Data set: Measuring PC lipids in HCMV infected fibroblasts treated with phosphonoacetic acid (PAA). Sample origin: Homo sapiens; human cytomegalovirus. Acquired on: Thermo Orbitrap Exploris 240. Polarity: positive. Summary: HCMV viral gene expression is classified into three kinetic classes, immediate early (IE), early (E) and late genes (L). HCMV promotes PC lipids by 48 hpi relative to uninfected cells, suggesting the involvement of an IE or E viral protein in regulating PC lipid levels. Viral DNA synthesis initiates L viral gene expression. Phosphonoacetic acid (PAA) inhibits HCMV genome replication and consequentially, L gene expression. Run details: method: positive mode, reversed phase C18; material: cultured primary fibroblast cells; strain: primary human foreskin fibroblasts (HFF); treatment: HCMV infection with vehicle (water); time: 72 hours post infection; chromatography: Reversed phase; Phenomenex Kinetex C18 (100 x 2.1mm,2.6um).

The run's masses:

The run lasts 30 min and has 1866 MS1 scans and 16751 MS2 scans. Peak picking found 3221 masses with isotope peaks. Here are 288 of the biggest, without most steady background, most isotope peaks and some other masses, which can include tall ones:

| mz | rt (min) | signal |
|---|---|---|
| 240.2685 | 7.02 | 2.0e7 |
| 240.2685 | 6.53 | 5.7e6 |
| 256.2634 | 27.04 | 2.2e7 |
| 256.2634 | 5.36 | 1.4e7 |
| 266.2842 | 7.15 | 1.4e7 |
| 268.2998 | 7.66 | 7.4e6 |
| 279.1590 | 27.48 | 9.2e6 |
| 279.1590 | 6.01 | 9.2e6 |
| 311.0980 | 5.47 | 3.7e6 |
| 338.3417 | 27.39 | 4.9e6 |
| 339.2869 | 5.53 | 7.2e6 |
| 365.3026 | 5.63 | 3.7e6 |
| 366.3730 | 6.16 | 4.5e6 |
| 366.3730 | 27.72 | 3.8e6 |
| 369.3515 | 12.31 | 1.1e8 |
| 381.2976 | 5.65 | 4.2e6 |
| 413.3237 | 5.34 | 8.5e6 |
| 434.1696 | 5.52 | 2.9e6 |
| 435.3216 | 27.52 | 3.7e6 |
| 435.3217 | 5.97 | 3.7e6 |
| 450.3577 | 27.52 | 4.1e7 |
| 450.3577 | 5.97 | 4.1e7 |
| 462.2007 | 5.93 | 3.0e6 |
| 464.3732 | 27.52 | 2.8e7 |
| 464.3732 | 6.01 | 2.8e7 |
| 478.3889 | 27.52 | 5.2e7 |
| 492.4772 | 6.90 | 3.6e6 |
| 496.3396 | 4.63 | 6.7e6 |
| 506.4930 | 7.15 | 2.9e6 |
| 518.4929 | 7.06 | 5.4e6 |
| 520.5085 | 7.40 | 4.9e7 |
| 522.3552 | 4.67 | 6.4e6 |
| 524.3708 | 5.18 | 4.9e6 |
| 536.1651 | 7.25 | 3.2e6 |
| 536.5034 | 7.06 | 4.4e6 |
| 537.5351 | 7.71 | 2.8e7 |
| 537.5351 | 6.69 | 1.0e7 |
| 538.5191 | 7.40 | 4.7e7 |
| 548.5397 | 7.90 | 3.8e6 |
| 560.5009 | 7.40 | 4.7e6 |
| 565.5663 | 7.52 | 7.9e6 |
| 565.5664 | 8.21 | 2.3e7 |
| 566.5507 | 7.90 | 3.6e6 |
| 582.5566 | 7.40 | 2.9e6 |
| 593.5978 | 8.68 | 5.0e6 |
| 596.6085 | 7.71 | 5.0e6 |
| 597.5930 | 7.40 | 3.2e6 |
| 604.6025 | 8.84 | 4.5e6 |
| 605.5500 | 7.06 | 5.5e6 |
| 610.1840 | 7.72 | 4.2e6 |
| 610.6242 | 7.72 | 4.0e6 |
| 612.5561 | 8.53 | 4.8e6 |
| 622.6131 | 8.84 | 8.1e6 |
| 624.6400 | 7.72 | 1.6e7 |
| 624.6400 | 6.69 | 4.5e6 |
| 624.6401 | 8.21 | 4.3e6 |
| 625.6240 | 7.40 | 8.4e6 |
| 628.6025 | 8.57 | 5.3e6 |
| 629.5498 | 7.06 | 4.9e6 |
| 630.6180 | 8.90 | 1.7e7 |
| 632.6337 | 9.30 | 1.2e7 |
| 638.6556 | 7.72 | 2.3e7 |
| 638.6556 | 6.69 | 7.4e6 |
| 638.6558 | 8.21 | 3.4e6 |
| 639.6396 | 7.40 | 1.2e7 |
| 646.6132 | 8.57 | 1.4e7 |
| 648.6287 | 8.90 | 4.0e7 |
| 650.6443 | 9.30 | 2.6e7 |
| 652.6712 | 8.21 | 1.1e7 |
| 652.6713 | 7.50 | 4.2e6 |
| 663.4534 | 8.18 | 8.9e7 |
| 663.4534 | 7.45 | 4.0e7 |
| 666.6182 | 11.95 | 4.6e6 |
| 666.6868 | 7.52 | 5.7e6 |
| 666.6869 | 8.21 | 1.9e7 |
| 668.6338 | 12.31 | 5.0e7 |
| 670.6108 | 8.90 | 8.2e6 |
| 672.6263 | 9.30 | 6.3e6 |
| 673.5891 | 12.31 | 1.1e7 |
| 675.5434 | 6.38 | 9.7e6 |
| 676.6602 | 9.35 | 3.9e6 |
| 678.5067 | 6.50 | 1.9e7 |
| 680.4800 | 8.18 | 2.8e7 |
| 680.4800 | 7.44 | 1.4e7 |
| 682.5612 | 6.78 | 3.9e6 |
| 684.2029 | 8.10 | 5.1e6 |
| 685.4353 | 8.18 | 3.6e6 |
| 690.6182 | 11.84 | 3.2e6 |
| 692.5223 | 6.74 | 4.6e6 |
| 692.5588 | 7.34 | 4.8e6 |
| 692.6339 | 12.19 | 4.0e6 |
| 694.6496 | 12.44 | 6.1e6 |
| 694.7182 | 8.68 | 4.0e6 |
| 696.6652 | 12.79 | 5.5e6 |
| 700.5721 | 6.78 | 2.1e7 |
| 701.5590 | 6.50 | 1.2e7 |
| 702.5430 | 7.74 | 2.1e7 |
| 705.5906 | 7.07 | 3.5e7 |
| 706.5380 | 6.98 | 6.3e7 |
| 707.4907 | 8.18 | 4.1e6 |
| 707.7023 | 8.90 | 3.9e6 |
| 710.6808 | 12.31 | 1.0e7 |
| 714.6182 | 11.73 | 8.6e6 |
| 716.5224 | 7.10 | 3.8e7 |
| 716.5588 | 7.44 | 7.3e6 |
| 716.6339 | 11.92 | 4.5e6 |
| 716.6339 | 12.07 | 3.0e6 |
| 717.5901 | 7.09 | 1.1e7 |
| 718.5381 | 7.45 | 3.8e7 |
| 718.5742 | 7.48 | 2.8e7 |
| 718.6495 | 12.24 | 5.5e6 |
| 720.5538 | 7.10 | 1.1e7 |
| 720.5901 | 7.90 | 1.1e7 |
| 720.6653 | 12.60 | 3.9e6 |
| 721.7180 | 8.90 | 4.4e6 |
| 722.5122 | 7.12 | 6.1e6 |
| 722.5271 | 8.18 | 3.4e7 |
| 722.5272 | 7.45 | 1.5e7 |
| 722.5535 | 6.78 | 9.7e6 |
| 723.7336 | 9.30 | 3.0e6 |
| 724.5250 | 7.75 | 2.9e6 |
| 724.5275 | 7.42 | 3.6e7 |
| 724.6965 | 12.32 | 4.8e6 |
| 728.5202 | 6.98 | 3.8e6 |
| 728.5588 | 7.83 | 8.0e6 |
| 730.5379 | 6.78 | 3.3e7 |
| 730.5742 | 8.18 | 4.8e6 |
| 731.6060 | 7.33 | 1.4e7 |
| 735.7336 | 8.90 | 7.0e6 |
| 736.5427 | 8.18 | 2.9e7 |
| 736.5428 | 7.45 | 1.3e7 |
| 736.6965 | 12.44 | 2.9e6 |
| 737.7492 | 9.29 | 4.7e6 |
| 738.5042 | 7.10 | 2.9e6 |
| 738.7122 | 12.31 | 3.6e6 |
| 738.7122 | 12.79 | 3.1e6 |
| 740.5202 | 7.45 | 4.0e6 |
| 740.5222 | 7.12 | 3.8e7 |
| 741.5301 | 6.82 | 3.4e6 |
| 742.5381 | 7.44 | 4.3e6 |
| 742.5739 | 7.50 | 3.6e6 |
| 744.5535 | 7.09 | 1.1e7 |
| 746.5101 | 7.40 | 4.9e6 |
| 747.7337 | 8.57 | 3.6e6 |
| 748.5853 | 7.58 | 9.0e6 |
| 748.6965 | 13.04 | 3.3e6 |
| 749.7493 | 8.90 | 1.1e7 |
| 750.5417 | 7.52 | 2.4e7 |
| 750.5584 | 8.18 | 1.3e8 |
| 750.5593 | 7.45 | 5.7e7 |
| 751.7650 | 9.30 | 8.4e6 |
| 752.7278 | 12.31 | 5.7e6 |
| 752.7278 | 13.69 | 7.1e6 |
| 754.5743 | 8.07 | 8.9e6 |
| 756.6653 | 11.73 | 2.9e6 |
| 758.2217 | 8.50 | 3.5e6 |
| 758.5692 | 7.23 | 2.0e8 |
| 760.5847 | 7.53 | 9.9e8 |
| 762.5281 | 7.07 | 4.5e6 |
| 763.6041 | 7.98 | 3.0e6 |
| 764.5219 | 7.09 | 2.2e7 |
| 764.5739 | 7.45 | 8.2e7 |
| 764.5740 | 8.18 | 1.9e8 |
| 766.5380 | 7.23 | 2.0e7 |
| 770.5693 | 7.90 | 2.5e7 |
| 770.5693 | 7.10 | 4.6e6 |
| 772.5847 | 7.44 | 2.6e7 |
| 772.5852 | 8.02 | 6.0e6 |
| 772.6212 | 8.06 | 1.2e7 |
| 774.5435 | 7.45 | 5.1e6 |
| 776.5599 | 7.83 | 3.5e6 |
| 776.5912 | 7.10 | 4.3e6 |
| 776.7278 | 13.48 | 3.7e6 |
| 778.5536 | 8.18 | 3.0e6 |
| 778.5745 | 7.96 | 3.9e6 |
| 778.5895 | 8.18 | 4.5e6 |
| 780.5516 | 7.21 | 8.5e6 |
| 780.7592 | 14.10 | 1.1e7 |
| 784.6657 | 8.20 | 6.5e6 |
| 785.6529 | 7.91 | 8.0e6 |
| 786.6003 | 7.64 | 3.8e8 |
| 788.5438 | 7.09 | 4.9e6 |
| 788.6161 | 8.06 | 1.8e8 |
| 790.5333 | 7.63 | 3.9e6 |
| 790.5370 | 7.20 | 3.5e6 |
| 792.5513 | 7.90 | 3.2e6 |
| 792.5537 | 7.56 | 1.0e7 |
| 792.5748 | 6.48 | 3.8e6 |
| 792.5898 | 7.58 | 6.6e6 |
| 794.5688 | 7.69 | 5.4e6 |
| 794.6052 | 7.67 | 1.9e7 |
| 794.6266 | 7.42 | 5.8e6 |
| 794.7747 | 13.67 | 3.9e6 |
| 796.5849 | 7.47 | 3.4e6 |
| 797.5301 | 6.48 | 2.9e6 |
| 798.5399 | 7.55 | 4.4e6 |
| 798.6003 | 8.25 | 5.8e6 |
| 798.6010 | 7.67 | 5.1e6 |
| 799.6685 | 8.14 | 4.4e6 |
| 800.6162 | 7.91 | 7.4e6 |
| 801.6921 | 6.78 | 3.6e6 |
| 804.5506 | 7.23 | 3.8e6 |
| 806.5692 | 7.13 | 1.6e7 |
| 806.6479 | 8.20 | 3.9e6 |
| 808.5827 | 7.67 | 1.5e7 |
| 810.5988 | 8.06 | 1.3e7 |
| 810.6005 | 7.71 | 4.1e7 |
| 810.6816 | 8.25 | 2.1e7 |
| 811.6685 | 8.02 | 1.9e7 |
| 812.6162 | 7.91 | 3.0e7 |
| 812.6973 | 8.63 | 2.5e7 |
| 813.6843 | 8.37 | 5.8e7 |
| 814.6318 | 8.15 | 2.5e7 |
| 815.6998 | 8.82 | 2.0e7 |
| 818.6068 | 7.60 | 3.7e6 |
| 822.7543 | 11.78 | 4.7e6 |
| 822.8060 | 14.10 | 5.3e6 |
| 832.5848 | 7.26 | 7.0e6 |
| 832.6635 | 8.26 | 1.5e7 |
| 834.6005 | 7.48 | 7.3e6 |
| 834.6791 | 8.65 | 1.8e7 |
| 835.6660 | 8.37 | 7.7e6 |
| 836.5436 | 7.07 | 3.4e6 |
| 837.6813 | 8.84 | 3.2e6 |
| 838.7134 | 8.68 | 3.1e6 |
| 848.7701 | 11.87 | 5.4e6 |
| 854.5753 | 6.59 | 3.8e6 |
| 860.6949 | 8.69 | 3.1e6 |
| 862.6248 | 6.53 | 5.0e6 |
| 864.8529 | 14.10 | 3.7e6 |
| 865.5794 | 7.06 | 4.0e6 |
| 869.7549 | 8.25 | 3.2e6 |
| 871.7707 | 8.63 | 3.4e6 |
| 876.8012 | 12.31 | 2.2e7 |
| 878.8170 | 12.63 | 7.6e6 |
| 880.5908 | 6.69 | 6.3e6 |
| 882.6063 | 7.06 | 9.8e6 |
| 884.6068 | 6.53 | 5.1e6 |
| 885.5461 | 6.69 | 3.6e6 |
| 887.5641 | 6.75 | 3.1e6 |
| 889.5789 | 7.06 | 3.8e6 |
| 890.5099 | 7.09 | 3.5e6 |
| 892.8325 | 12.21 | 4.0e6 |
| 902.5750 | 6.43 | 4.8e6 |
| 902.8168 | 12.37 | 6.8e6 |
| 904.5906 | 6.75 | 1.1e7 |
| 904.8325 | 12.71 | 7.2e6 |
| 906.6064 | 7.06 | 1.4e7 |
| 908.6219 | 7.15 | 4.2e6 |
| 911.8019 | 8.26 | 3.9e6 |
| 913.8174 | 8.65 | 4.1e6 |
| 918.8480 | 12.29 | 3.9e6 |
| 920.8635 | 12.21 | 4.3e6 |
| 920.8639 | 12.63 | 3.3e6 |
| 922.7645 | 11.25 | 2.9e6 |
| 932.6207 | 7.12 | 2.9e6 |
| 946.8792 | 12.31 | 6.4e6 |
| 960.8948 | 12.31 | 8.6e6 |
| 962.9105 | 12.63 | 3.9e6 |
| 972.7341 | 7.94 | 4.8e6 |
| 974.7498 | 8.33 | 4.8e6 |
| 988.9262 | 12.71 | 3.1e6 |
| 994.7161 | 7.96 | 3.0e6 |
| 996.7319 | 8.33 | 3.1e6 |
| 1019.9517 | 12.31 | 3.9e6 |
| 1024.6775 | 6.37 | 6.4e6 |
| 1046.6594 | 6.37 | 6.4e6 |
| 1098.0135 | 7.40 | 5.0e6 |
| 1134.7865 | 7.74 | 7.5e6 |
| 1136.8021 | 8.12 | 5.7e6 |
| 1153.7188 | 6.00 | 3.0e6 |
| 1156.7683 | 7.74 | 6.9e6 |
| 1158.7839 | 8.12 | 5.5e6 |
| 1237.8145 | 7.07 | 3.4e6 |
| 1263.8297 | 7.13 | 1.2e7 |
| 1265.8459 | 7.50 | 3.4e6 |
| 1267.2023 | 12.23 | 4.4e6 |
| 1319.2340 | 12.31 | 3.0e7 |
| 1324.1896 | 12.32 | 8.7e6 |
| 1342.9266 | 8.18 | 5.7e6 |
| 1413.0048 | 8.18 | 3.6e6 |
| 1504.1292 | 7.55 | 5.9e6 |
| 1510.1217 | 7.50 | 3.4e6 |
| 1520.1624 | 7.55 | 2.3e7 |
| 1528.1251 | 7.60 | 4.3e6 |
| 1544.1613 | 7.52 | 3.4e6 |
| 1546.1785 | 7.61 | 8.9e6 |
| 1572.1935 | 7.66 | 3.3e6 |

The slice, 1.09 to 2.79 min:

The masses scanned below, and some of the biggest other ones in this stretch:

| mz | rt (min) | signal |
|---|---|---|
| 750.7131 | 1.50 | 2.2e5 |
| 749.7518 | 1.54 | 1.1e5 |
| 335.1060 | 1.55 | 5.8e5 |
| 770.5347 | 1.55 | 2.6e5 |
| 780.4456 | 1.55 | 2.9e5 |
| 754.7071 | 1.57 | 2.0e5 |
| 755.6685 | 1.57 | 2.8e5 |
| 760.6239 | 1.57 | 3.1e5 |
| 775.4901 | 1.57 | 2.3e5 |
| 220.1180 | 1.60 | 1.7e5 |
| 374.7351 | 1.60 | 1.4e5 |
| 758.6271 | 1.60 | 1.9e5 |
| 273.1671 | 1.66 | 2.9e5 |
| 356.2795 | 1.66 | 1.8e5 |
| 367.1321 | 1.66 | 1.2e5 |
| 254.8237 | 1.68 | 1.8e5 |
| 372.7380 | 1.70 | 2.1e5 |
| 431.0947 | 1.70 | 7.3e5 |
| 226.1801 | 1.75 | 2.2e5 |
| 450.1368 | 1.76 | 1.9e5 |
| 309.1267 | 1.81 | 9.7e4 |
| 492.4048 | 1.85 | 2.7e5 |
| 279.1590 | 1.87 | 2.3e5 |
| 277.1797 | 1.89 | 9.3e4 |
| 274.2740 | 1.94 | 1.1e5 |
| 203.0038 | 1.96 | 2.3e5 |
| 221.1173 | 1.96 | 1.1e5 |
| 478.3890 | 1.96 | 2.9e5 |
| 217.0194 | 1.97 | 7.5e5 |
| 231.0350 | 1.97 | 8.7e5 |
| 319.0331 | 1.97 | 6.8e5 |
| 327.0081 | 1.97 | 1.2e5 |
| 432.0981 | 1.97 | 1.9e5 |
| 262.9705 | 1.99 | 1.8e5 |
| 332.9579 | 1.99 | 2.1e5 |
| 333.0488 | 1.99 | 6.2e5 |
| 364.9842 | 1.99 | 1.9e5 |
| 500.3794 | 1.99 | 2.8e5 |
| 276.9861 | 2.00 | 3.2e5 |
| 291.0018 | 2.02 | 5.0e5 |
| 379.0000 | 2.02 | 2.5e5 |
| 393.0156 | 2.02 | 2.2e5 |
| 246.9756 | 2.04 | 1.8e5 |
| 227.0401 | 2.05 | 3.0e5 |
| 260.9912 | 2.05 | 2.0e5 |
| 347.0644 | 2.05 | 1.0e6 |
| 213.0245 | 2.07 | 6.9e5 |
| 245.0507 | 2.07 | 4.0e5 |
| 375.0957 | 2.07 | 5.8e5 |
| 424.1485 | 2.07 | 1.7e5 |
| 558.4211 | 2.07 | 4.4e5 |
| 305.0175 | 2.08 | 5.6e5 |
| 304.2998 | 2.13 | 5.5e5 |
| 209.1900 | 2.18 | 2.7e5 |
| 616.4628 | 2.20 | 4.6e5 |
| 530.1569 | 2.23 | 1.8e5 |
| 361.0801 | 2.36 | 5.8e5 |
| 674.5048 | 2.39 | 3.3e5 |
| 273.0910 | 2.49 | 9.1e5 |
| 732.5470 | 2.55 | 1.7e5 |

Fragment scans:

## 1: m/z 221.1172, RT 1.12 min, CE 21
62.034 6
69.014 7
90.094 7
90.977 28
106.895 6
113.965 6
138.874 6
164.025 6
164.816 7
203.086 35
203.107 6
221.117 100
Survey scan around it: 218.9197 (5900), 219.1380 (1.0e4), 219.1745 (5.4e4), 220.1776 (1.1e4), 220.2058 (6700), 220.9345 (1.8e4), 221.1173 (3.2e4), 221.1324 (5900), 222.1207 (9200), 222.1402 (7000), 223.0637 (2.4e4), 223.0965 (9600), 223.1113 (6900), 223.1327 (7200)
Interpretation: Losses from the precursor: H2O to 203.107. Tentative composition C13H17O3+. May be an in-source fragment.

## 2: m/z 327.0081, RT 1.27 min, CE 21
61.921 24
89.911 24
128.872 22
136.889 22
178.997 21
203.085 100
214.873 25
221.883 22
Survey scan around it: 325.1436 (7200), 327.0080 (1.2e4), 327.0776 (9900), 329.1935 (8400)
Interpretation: Reads as inorganic or metal-containing ion. Estimated probability 0.65.

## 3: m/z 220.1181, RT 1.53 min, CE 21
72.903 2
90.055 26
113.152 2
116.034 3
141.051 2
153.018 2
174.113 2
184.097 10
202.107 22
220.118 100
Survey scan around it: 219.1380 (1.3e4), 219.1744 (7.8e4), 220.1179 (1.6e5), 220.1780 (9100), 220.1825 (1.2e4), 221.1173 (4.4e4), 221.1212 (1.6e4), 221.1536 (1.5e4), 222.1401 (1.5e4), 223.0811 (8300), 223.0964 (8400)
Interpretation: [M+H]+ of C9H17NO5: pantothenic acid, CC(C)(CO)C(O)C(=O)NCCC(=O)O. Estimated probability 0.91. Class: Organooxygen compounds.
Structure candidates for C9H17NO5 [M+H]+, most likely first:
  pantothenic acid, CC(C)(CO)C(O)C(=O)NCCC(=O)O, p=91%
  other, p=9%

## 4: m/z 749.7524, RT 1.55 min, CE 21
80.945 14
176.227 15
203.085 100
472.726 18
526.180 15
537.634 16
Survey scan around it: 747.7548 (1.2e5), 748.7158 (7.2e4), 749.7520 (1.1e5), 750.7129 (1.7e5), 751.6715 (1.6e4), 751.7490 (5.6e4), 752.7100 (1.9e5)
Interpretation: Ranked ion formulas (unconfirmed): C53H97O+ 0.19. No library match.

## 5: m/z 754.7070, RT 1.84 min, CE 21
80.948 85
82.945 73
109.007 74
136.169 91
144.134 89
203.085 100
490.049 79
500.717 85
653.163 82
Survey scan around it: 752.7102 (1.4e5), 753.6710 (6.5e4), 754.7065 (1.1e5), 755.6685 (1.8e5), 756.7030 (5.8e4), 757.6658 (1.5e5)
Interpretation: Tentative composition C50H92NO3+. This scan alone may not settle the call. Some main peaks are unassigned, so the spectrum may be mixed.

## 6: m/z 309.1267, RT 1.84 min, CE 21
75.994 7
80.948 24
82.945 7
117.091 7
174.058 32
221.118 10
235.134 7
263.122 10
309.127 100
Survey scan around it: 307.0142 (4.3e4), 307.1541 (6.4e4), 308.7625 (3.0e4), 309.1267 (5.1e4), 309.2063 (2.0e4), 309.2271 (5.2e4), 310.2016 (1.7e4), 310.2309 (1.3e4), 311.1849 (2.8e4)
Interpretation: Losses from the precursor: CH2O2 to 263.122. No confident formula. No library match. The spectrum may be mixed.

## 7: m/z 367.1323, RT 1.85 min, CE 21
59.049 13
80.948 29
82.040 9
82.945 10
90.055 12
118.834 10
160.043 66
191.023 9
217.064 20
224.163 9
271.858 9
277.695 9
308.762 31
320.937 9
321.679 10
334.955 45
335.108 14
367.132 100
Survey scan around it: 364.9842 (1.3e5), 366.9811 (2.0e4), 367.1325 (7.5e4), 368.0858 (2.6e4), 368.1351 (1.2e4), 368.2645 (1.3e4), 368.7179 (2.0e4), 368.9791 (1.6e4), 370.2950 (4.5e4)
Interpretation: Composition C17H23N2O5S+; not identified further. This scan alone may not settle the call.

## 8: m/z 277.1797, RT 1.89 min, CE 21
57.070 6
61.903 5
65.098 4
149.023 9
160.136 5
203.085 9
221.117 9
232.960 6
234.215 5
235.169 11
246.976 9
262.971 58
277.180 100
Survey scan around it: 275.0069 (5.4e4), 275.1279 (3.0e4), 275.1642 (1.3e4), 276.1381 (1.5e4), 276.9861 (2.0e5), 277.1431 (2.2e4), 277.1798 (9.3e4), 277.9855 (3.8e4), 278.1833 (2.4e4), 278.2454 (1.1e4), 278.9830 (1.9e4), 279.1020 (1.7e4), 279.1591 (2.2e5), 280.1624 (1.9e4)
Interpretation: No confident formula. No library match. The spectrum may be mixed.

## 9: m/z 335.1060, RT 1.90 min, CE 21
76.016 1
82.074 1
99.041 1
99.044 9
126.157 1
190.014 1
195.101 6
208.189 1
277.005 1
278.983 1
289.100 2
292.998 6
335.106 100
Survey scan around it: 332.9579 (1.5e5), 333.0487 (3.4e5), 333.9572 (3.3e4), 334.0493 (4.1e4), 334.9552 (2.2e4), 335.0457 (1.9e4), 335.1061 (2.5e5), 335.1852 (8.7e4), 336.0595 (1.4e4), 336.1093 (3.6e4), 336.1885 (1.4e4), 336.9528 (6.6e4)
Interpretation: Losses from the precursor: CH2O2 to 289.100. Tentatively Penicillin G, CC1(C)SC2C(NC(=O)Cc3ccccc3)C(=O)N2C1C(=O)O or a related isomer (C16H18N2O4S, [M+H]+). This scan alone may not settle the call. Estimated probability 0.67.

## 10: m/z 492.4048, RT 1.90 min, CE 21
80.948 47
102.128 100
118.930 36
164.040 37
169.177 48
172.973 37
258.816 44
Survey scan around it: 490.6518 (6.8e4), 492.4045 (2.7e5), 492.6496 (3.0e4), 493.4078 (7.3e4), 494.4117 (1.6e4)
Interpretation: Tentative composition C30H54NO4+. This scan alone may not settle the call. Some main peaks are unassigned, so the spectrum may be mixed.

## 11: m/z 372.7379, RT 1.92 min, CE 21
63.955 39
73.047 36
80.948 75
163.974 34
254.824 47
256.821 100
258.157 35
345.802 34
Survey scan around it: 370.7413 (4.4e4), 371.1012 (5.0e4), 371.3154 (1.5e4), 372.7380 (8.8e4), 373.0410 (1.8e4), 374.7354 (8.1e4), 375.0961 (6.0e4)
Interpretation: Reads as inorganic or metal-containing ion. Estimated probability 0.65.

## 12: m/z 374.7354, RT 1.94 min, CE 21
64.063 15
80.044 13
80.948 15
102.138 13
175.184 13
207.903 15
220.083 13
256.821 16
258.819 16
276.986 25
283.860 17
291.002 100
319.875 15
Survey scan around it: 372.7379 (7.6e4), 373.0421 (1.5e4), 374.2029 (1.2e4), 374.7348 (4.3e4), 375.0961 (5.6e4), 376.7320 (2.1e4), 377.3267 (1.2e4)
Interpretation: Reads as inorganic or metal-containing ion. Estimated probability 0.80. The spectrum may be mixed.

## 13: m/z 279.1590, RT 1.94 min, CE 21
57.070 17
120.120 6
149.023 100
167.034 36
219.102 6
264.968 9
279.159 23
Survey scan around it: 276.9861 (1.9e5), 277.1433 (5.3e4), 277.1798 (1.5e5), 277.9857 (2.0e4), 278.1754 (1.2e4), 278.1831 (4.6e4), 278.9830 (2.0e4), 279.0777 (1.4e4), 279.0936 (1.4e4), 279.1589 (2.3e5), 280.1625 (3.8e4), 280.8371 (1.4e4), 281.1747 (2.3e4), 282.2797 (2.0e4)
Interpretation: Tentatively MEHP, CCCCC(CC)COC(=O)c1ccccc1C(=O)O (C16H22O4, [M+H]+). Estimated probability 0.66. Class: Benzene and substituted derivatives.
Structure candidates for C16H22O4 [M+H]+, most likely first:
  MEHP, CCCCC(CC)COC(=O)c1ccccc1C(=O)O, p=66%
  Octyl hydrogen phthalate, CCCCCCCCOC(=O)c1ccccc1C(=O)O, p=4%
  other, p=30%

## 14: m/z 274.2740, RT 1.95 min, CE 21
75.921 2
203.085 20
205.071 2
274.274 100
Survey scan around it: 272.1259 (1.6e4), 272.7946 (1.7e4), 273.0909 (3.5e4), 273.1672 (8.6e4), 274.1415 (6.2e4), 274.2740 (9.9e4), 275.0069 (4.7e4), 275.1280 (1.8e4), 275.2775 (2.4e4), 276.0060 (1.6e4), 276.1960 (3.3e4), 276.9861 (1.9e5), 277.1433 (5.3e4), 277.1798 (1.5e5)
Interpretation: Tentative composition C16H36NO2+.

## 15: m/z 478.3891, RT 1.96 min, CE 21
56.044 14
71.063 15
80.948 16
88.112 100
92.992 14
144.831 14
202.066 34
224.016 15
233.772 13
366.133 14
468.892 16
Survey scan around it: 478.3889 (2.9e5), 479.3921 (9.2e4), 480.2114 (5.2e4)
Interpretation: Composition C29H52NO4+; not identified further.

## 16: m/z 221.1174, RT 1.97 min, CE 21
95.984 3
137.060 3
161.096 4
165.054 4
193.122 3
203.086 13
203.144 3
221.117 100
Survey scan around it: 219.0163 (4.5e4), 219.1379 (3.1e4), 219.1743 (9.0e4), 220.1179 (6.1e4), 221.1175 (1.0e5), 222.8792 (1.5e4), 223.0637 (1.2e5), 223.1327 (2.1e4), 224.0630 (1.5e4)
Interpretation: Losses from the precursor: CO to 193.122, C4H8 to 165.054, C2H4O2 to 161.096. Composition C13H17O3+; not identified further. This scan alone may not settle the call. Estimated probability 0.96.

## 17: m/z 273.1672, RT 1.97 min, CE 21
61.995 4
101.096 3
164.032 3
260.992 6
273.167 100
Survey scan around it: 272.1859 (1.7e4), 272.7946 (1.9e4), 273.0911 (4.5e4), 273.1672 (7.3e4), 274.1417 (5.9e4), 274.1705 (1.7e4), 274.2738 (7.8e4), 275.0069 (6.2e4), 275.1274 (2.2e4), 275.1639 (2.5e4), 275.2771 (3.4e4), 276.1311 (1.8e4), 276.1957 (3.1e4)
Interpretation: Tentative composition C12H26NaO5+. Another ion of the same compound would help confirm this.

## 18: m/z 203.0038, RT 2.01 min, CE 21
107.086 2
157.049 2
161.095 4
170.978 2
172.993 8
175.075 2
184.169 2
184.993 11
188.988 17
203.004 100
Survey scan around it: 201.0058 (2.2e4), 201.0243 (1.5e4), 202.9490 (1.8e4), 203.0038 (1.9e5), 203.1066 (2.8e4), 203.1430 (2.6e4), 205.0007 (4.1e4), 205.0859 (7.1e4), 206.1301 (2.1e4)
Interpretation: Losses from the precursor: H2O to 184.993, CH2O to 172.993, CH4O to 170.978. Ranked ion formulas (unconfirmed): C7H8ClN2OS+ 0.69; C6H8N2O2PS+ 0.17; C4H11O5S2+ 0.13. Top candidate: [M+H]+ of C7H7ClN2OS. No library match.

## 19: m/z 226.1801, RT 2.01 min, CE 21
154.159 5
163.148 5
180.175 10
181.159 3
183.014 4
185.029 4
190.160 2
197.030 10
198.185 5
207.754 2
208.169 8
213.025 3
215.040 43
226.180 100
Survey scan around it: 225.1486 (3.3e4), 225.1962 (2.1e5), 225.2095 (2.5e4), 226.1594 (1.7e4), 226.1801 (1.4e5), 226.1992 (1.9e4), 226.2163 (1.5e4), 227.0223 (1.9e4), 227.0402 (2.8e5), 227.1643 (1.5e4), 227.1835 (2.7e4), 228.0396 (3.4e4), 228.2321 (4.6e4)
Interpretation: Losses from the precursor: H2O to 208.169, CO to 198.185, CH2O2 to 180.175. Tentative composition C13H24NO2+. The call may need more than this one scan.

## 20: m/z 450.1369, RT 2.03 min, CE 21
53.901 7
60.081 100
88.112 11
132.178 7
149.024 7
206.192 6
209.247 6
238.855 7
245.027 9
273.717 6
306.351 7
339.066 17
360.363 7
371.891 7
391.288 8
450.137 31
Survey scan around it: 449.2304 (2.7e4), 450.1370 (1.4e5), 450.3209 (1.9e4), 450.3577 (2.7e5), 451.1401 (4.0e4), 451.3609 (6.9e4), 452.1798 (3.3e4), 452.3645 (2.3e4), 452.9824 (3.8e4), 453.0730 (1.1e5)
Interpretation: No confident formula. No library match. The spectrum may be mixed.

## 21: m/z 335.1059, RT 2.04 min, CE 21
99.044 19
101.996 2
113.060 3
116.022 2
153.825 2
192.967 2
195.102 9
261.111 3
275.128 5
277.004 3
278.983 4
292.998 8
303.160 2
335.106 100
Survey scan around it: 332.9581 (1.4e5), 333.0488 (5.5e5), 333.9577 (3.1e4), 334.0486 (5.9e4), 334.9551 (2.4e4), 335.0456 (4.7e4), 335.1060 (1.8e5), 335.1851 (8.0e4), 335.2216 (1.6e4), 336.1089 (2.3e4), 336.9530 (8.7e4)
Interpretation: Tentatively Penicillin G, CC1(C)SC2C(NC(=O)Cc3ccccc3)C(=O)N2C1C(=O)O or a related isomer (C16H18N2O4S, [M+H]+). This scan alone may not settle the call. Estimated probability 0.67.

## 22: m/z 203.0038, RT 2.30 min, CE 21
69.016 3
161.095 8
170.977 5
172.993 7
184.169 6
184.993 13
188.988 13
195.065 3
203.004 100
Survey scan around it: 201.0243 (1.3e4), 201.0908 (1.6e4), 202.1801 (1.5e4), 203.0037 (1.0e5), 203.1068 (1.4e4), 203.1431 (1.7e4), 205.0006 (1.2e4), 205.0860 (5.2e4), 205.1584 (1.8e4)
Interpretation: Losses from the precursor: H2O to 184.993, CH2O to 172.993, CH4O to 170.977. No confident formula. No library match.

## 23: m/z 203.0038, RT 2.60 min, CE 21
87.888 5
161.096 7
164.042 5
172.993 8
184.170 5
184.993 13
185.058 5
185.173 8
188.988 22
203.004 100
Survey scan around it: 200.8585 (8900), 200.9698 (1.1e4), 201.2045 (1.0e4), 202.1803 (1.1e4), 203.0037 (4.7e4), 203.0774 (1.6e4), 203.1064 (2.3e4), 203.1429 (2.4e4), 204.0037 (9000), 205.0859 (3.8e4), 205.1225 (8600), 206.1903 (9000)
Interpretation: Losses from the precursor: H2O to 184.993, CH2O to 172.993. No confident formula. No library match. The spectrum may be mixed.

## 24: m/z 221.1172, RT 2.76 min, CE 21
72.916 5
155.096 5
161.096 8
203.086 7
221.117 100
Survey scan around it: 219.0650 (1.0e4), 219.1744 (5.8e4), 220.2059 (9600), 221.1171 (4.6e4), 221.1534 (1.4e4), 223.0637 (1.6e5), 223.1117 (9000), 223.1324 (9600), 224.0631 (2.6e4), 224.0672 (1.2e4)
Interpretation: Losses from the precursor: C2H4O2 to 161.096. Tentative composition C13H17O3+.

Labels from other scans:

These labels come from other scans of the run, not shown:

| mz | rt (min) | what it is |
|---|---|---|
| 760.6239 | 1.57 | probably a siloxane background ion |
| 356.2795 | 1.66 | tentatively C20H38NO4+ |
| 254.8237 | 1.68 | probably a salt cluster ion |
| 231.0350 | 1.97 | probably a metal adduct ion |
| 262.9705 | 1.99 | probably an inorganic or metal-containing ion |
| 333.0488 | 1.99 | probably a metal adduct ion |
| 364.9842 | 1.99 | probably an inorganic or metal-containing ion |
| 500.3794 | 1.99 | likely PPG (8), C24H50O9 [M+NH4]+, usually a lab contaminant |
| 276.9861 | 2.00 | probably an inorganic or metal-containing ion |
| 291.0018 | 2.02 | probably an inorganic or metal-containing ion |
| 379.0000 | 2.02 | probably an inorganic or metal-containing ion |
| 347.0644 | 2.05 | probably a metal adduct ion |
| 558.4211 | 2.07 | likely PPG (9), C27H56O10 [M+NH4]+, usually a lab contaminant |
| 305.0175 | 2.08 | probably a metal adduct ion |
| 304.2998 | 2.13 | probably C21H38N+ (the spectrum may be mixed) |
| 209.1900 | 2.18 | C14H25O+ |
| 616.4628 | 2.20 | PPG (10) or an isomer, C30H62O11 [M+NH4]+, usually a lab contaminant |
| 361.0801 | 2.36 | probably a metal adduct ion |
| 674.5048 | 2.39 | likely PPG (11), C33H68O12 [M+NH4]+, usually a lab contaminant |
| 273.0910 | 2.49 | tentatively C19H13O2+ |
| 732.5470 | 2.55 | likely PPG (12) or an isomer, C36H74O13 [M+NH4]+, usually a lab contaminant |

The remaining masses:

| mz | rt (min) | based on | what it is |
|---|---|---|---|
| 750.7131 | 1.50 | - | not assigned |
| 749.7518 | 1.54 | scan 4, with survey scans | probably an isotope peak of 747.7546 |
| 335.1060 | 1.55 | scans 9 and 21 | tentatively Penicillin G or an isomer, C16H18N2O4S [M+H]+ |
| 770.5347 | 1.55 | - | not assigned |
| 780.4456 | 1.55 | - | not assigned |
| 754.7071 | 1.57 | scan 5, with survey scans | probably an isotope peak of 752.7101, and not the ion that its scan alone suggests |
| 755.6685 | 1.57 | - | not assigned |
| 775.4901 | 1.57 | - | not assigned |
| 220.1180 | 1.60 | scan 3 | pantothenic acid, C9H17NO5 [M+H]+ |
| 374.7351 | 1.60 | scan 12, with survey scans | probably an isotope peak of 372.7380 |
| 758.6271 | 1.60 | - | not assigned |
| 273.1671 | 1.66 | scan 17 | tentatively C12H26NaO5+ |
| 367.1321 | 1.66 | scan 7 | probably C17H23N2O5S+ |
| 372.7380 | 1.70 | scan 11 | probably an inorganic or metal-containing ion |
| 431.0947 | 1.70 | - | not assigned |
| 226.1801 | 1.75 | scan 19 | tentatively C13H24NO2+ |
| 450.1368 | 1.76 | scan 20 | not assigned |
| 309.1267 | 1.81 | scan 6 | not assigned |
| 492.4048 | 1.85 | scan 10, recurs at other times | tentatively C30H54NO4+ (the spectrum may be mixed) (perhaps background, or a peak's tail) |
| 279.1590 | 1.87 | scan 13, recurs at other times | tentatively MEHP, C16H22O4 [M+H]+, usually a lab contaminant (perhaps background, or a peak's tail) |
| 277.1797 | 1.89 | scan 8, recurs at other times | not assigned (perhaps background, or a peak's tail) |
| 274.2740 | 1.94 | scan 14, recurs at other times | tentatively C16H36NO2+ (perhaps background, or a peak's tail) |
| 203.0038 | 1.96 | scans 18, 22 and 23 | not assigned |
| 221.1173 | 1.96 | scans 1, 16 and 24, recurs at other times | tentatively C13H17O3+ (perhaps background, or a peak's tail) |
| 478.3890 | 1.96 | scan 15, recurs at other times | probably C29H52NO4+ (perhaps background, or a peak's tail) |
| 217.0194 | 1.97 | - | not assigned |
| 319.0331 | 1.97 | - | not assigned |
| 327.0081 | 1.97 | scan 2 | probably an inorganic or metal-containing ion |
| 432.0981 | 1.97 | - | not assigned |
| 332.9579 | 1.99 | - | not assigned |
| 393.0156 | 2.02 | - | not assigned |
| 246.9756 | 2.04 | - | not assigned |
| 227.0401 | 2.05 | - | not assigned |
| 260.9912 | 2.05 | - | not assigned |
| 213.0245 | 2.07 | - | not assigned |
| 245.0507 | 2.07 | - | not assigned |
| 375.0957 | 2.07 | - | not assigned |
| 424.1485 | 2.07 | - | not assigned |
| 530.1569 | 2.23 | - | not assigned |